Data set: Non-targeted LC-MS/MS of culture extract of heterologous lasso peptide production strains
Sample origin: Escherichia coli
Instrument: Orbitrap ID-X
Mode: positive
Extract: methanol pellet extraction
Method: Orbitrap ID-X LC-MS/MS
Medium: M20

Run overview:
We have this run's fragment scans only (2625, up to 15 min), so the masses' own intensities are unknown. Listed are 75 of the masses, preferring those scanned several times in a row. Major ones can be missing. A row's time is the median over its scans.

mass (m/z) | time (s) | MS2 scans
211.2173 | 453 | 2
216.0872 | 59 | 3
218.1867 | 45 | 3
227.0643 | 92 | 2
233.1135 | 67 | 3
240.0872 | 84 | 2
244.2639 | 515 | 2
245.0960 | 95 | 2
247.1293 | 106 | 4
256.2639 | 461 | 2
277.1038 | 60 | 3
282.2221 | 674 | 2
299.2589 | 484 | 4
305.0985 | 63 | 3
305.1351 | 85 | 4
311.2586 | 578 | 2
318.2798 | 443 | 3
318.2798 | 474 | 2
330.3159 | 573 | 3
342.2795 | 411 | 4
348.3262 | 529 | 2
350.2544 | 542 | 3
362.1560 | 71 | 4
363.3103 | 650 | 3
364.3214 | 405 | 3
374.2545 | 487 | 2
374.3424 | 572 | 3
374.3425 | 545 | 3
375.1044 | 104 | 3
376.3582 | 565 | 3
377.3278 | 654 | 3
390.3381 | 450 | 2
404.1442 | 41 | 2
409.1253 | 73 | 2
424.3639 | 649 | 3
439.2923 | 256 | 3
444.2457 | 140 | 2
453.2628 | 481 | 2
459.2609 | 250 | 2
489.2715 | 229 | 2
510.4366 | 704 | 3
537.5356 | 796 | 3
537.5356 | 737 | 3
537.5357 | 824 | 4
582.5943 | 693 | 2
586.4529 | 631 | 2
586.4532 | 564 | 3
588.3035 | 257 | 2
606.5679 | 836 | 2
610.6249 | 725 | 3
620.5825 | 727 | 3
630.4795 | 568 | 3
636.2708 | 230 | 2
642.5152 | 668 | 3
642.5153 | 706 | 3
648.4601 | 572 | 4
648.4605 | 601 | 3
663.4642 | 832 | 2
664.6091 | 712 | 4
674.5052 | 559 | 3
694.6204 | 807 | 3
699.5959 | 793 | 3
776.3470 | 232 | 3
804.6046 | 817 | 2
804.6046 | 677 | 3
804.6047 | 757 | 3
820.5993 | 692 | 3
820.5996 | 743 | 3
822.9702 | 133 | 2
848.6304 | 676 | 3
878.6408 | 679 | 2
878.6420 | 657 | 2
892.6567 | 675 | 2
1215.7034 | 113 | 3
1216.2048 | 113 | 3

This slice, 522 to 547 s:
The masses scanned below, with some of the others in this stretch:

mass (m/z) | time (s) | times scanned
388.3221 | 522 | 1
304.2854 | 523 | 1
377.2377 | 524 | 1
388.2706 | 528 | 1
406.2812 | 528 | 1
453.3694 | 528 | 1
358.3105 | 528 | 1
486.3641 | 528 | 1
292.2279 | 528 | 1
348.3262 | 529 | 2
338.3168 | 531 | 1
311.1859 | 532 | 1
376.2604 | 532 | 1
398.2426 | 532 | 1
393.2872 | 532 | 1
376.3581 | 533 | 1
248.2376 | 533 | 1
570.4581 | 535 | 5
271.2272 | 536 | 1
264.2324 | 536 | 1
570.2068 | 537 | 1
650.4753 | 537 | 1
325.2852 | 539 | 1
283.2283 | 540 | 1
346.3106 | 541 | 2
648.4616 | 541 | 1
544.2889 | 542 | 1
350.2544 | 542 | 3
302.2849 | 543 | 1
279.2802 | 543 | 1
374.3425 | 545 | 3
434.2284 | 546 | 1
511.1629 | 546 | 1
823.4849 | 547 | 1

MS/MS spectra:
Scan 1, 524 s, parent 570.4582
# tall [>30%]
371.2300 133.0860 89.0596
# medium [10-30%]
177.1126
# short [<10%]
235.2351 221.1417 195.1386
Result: Likely formula C29H60O9 ([M+NH4]+, ion C29H64NO9+). Class: Organooxygen compounds.
Annotated peaks:
  m/z 195.1386 C12H19O2+
  m/z 177.1126 C8H17O4+
  m/z 133.0860 C6H13O3+
  m/z 89.0596 C4H9O2+
Candidates for C29H60O9 [M+NH4]+, with the chance of each:
  CCCCCCCCCCCC(C)OCCOCCOCCOCCOCCOCCOCCOCCO: 26%
  CCCCCCCCCCCCCOCCOCCOCCOCCOCCOCCOCCOCCO: 14%
  CCCCCCCCCCC(CC)OCCOCCOCCOCCOCCOCCOCCOCCO (in silico): 4%
  CCCCCCC(CCCCCC)OCCOCCOCCOCCOCCOCCOCCOCCO (in silico): 3%
  something else: 53%

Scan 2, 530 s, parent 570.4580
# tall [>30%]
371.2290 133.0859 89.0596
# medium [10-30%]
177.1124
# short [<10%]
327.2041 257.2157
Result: Likely formula C29H60O9 ([M+NH4]+, ion C29H64NO9+). Class: Organooxygen compounds.
Annotated peaks:
  m/z 177.1124 C8H17O4+
  m/z 133.0859 C6H13O3+
  m/z 89.0596 C4H9O2+
Candidates for C29H60O9 [M+NH4]+, with the chance of each:
  CCCCCCCCCCCC(C)OCCOCCOCCOCCOCCOCCOCCOCCO: 26%
  CCCCCCCCCCCCCOCCOCCOCCOCCOCCOCCOCCOCCO: 14%
  CCCCCCCCCCC(CC)OCCOCCOCCOCCOCCOCCOCCOCCO (in silico): 4%
  CCCCCCC(CCCCCC)OCCOCCOCCOCCOCCOCCOCCOCCO (in silico): 3%
  something else: 53%

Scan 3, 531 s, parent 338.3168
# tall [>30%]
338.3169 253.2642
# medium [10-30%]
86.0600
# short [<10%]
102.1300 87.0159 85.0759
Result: Tentative composition C20H40N3O+. Another ion of the same compound would help confirm this.
Annotated peaks:
  m/z 338.3169 precursor
  m/z 253.2642 C16H33N2+ (loss of C4H7NO)
  m/z 86.0600 C4H8NO+
  m/z 85.0759 C4H9N2+

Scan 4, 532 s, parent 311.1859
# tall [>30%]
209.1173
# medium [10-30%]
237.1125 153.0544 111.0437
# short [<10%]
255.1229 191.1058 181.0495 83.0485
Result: Likely formula C17H26O5 ([M+H]+, ion C17H27O5+).
Annotated peaks:
  m/z 255.1229 C13H19O5+ (loss of C4H8)
  m/z 237.1125 C13H17O4+ (loss of C4H10O)
  m/z 209.1173 C12H17O3+ (loss of C5H10O2)
  m/z 191.1058 C12H15O2+ (loss of C5H12O3)
  m/z 153.0544 C8H9O3+ (loss of C9H18O2)
  m/z 111.0437 C6H7O2+

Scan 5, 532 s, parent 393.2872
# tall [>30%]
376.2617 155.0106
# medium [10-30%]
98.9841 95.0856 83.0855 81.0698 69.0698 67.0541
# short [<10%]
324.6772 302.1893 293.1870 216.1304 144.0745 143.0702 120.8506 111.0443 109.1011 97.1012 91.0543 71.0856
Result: Tentative composition C21H37N4O3+. A better scan would help confirm this.

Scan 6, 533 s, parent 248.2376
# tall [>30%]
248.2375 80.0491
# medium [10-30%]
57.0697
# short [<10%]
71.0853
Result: Likely 1-dodecylpyridin-1-ium, CCCCCCCCCCCC[n+]1ccccc1 or a close isomer (C17H30N, [M]+). Class: Pyridines and derivatives.
Annotated peaks:
  m/z 248.2375 precursor
  m/z 80.0491 C5H6N+ (loss of C12H24)
  m/z 57.0697 C4H9+ (loss of C13H21N)

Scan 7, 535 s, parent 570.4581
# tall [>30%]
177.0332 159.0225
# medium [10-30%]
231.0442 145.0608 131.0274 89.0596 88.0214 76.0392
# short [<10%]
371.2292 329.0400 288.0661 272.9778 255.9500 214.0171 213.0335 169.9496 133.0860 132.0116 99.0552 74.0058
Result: Ion formula C29H64NO9+; adduct and structure open. A better scan would help confirm this.

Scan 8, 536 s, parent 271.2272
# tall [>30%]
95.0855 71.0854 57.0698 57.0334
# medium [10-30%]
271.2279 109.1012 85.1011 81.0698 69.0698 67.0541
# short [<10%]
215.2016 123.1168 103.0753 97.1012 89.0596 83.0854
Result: Tentatively the lipid MG 13:0 (C16H32O4, [M+H-H2O]+).
Annotated peaks:
  m/z 271.2279 precursor
  m/z 123.1168 C9H15+ (loss of C7H16O3)
  m/z 109.1012 C8H13+ (loss of C8H18O3)
  m/z 103.0753 C5H11O2+ (loss of C11H20O)
  m/z 97.1012 C7H13+ (loss of C9H18O3)
  m/z 95.0855 C7H11+ (loss of C9H20O3)
  m/z 85.1011 C6H13+ (loss of C10H18O3)
  m/z 83.0854 C6H11+ (loss of C10H20O3)
  m/z 81.0698 C6H9+ (loss of C10H22O3)
  m/z 71.0854 C5H11+
  m/z 69.0698 C5H9+
  m/z 67.0541 C5H7+
  m/z 57.0698 C4H9+
  m/z 57.0334 C3H5O+

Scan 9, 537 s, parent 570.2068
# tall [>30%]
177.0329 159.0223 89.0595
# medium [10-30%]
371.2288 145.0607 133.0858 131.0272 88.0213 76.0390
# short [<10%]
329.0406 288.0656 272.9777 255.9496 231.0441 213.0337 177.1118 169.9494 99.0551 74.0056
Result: Fragments with one fitting formula: 145.0607 C5H9N2O3+, 133.0858 C6H13O3+, 89.0595 C4H9O2+, 76.0390 C2H6NO2+. Possible markers: 133.0858 (polyethylene glycol unit), 89.0595 (polyethylene glycol unit).

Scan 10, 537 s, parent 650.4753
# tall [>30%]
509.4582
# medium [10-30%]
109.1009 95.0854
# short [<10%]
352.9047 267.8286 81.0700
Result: Fragments are those of a phosphatidylethanolamine. Mass fits PE 29:0, C34H68NO8P, as [M+H]+. Sum composition; the individual chains are not resolved.
Annotated peaks:
  m/z 109.1009 C8H13+
  m/z 95.0854 C7H11+
  m/z 81.0700 C6H9+

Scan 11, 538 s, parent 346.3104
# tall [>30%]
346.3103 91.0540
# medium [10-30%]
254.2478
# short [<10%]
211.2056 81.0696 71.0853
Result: Likely formula C23H40NO ([M]+, ion C23H40NO+). Class: Benzene and substituted derivatives.
Annotated peaks:
  m/z 346.3103 precursor
  m/z 254.2478 C16H32NO+ (loss of C7H8)
  m/z 211.2056 C14H27O+ (loss of C9H13N)
  m/z 91.0540 C7H7+
  m/z 81.0696 C6H9+
  m/z 71.0853 C5H11+
Candidates for C23H40NO [M]+, with the chance of each:
  CC(=O)CCCCCCCCCCCC[N+](C)(C)Cc1ccccc1: 6%
  CCCCCCCCCCCC(=O)CC[N+](C)(C)Cc1ccccc1 (in silico): 4%
  CCCCCCCCC(=O)CCCCC[N+](C)(C)Cc1ccccc1 (in silico): 3%
  something else: 87%

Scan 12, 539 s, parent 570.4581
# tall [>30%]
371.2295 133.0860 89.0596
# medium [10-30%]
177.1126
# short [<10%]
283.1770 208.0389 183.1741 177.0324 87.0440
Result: Likely formula C29H60O9 ([M+NH4]+, ion C29H64NO9+). Class: Organooxygen compounds.
Annotated peaks:
  m/z 183.1741 C12H23O+
  m/z 177.1126 C8H17O4+
  m/z 133.0860 C6H13O3+
  m/z 89.0596 C4H9O2+
  m/z 87.0440 C4H7O2+
Candidates for C29H60O9 [M+NH4]+, with the chance of each:
  CCCCCCCCCCCC(C)OCCOCCOCCOCCOCCOCCOCCOCCO: 26%
  CCCCCCCCCCCCCOCCOCCOCCOCCOCCOCCOCCOCCO: 14%
  CCCCCCCCCCC(CC)OCCOCCOCCOCCOCCOCCOCCOCCO (in silico): 4%
  CCCCCCC(CCCCCC)OCCOCCOCCOCCOCCOCCOCCOCCO (in silico): 3%
  something else: 53%

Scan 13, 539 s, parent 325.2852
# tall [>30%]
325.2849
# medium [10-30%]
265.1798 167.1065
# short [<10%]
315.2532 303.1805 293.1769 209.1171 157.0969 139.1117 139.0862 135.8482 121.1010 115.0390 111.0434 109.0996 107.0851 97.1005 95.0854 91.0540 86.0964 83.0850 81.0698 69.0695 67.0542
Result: Tentative composition C19H37N2O2+.
Annotated peaks:
  m/z 325.2849 precursor
  m/z 167.1065 C10H15O2+ (loss of C9H22N2)
  m/z 157.0969 C7H13N2O2+ (loss of C12H24)
  m/z 139.1117 C9H15O+ (loss of C10H22N2O)
  m/z 139.0862 C7H11N2O+ (loss of C12H26O)
  m/z 121.1010 C9H13+
  m/z 111.0434 C6H7O2+
  m/z 107.0851 C8H11+
  m/z 97.1005 C7H13+
  m/z 95.0854 C7H11+
  m/z 91.0540 C7H7+
  m/z 86.0964 C5H12N+
  m/z 83.0850 C6H11+
  m/z 81.0698 C6H9+
  m/z 69.0695 C5H9+
  m/z 67.0542 C5H7+
Candidates for C19H36N2O2 [M+H]+, with the chance of each:
  Jietacin B, C=C[N+]([O-])=NCCCCCCCC(=O)CCCCCCC(C)C: 12%
  something else: 88%

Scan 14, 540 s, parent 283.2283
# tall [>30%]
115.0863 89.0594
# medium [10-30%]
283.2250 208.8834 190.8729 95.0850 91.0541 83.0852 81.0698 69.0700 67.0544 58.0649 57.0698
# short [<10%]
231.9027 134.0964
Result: Ion formula C17H31O3+; adduct and structure open. A better scan would help confirm this.

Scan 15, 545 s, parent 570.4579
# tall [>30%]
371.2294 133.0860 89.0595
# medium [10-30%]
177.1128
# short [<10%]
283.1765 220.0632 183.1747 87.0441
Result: Likely formula C29H60O9 ([M+NH4]+, ion C29H64NO9+).
Annotated peaks:
  m/z 183.1747 C12H23O+
  m/z 177.1128 C8H17O4+
  m/z 133.0860 C6H13O3+
  m/z 89.0595 C4H9O2+
  m/z 87.0441 C4H7O2+
Candidates for C29H60O9 [M+NH4]+, with the chance of each:
  CCCCCCCCCCCC(C)OCCOCCOCCOCCOCCOCCOCCOCCO: 26%
  CCCCCCCCCCCCCOCCOCCOCCOCCOCCOCCOCCOCCO: 14%
  CCCCCCCCCCC(CC)OCCOCCOCCOCCOCCOCCOCCOCCO (in silico): 4%
  CCCCCCC(CCCCCC)OCCOCCOCCOCCOCCOCCOCCOCCO (in silico): 3%
  something else: 53%

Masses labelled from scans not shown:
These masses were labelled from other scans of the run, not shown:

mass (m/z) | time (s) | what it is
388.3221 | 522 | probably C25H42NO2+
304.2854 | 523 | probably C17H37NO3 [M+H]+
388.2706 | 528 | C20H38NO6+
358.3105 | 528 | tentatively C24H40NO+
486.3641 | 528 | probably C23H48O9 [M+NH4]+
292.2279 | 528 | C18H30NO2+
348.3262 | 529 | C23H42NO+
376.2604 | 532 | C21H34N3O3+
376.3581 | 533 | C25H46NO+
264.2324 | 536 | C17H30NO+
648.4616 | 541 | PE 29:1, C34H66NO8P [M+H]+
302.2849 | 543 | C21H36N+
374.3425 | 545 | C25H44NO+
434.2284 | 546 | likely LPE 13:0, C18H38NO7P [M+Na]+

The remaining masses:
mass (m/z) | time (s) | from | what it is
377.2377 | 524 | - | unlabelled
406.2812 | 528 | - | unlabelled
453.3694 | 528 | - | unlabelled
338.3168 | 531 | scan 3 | tentatively C20H40N3O+
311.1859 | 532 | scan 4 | probably C17H26O5 [M+H]+
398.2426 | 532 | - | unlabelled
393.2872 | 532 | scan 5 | tentatively C21H37N4O3+
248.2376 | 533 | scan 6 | likely 1-dodecylpyridin-1-ium or an isomer, C17H30N [M]+, usually a lab contaminant
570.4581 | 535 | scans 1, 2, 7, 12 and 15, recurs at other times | probably C29H60O9 [M+NH4]+ (perhaps background, or a peak's tail)
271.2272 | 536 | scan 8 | tentatively MG 13:0, C16H32O4 [M+H-H2O]+, often an added standard
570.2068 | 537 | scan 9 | unlabelled
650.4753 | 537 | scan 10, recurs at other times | PE 29:0, C34H68NO8P [M+H]+ (perhaps background, or a peak's tail)
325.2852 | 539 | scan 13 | tentatively C19H37N2O2+
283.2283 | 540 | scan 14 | probably C17H31O3+
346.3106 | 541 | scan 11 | probably C23H40NO [M]+
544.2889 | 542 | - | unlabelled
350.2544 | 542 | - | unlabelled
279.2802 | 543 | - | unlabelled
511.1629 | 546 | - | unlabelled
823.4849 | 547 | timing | probably [2M+H]+ of the molecule that gives 434.2284 (likely LPE 13:0)

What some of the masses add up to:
- At 546 s, 2 masses probably come from one molecule, likely LPE 13:0 (C18H38NO7P): 434.2284 [M+Na]+ and 823.4849 [2M+H]+.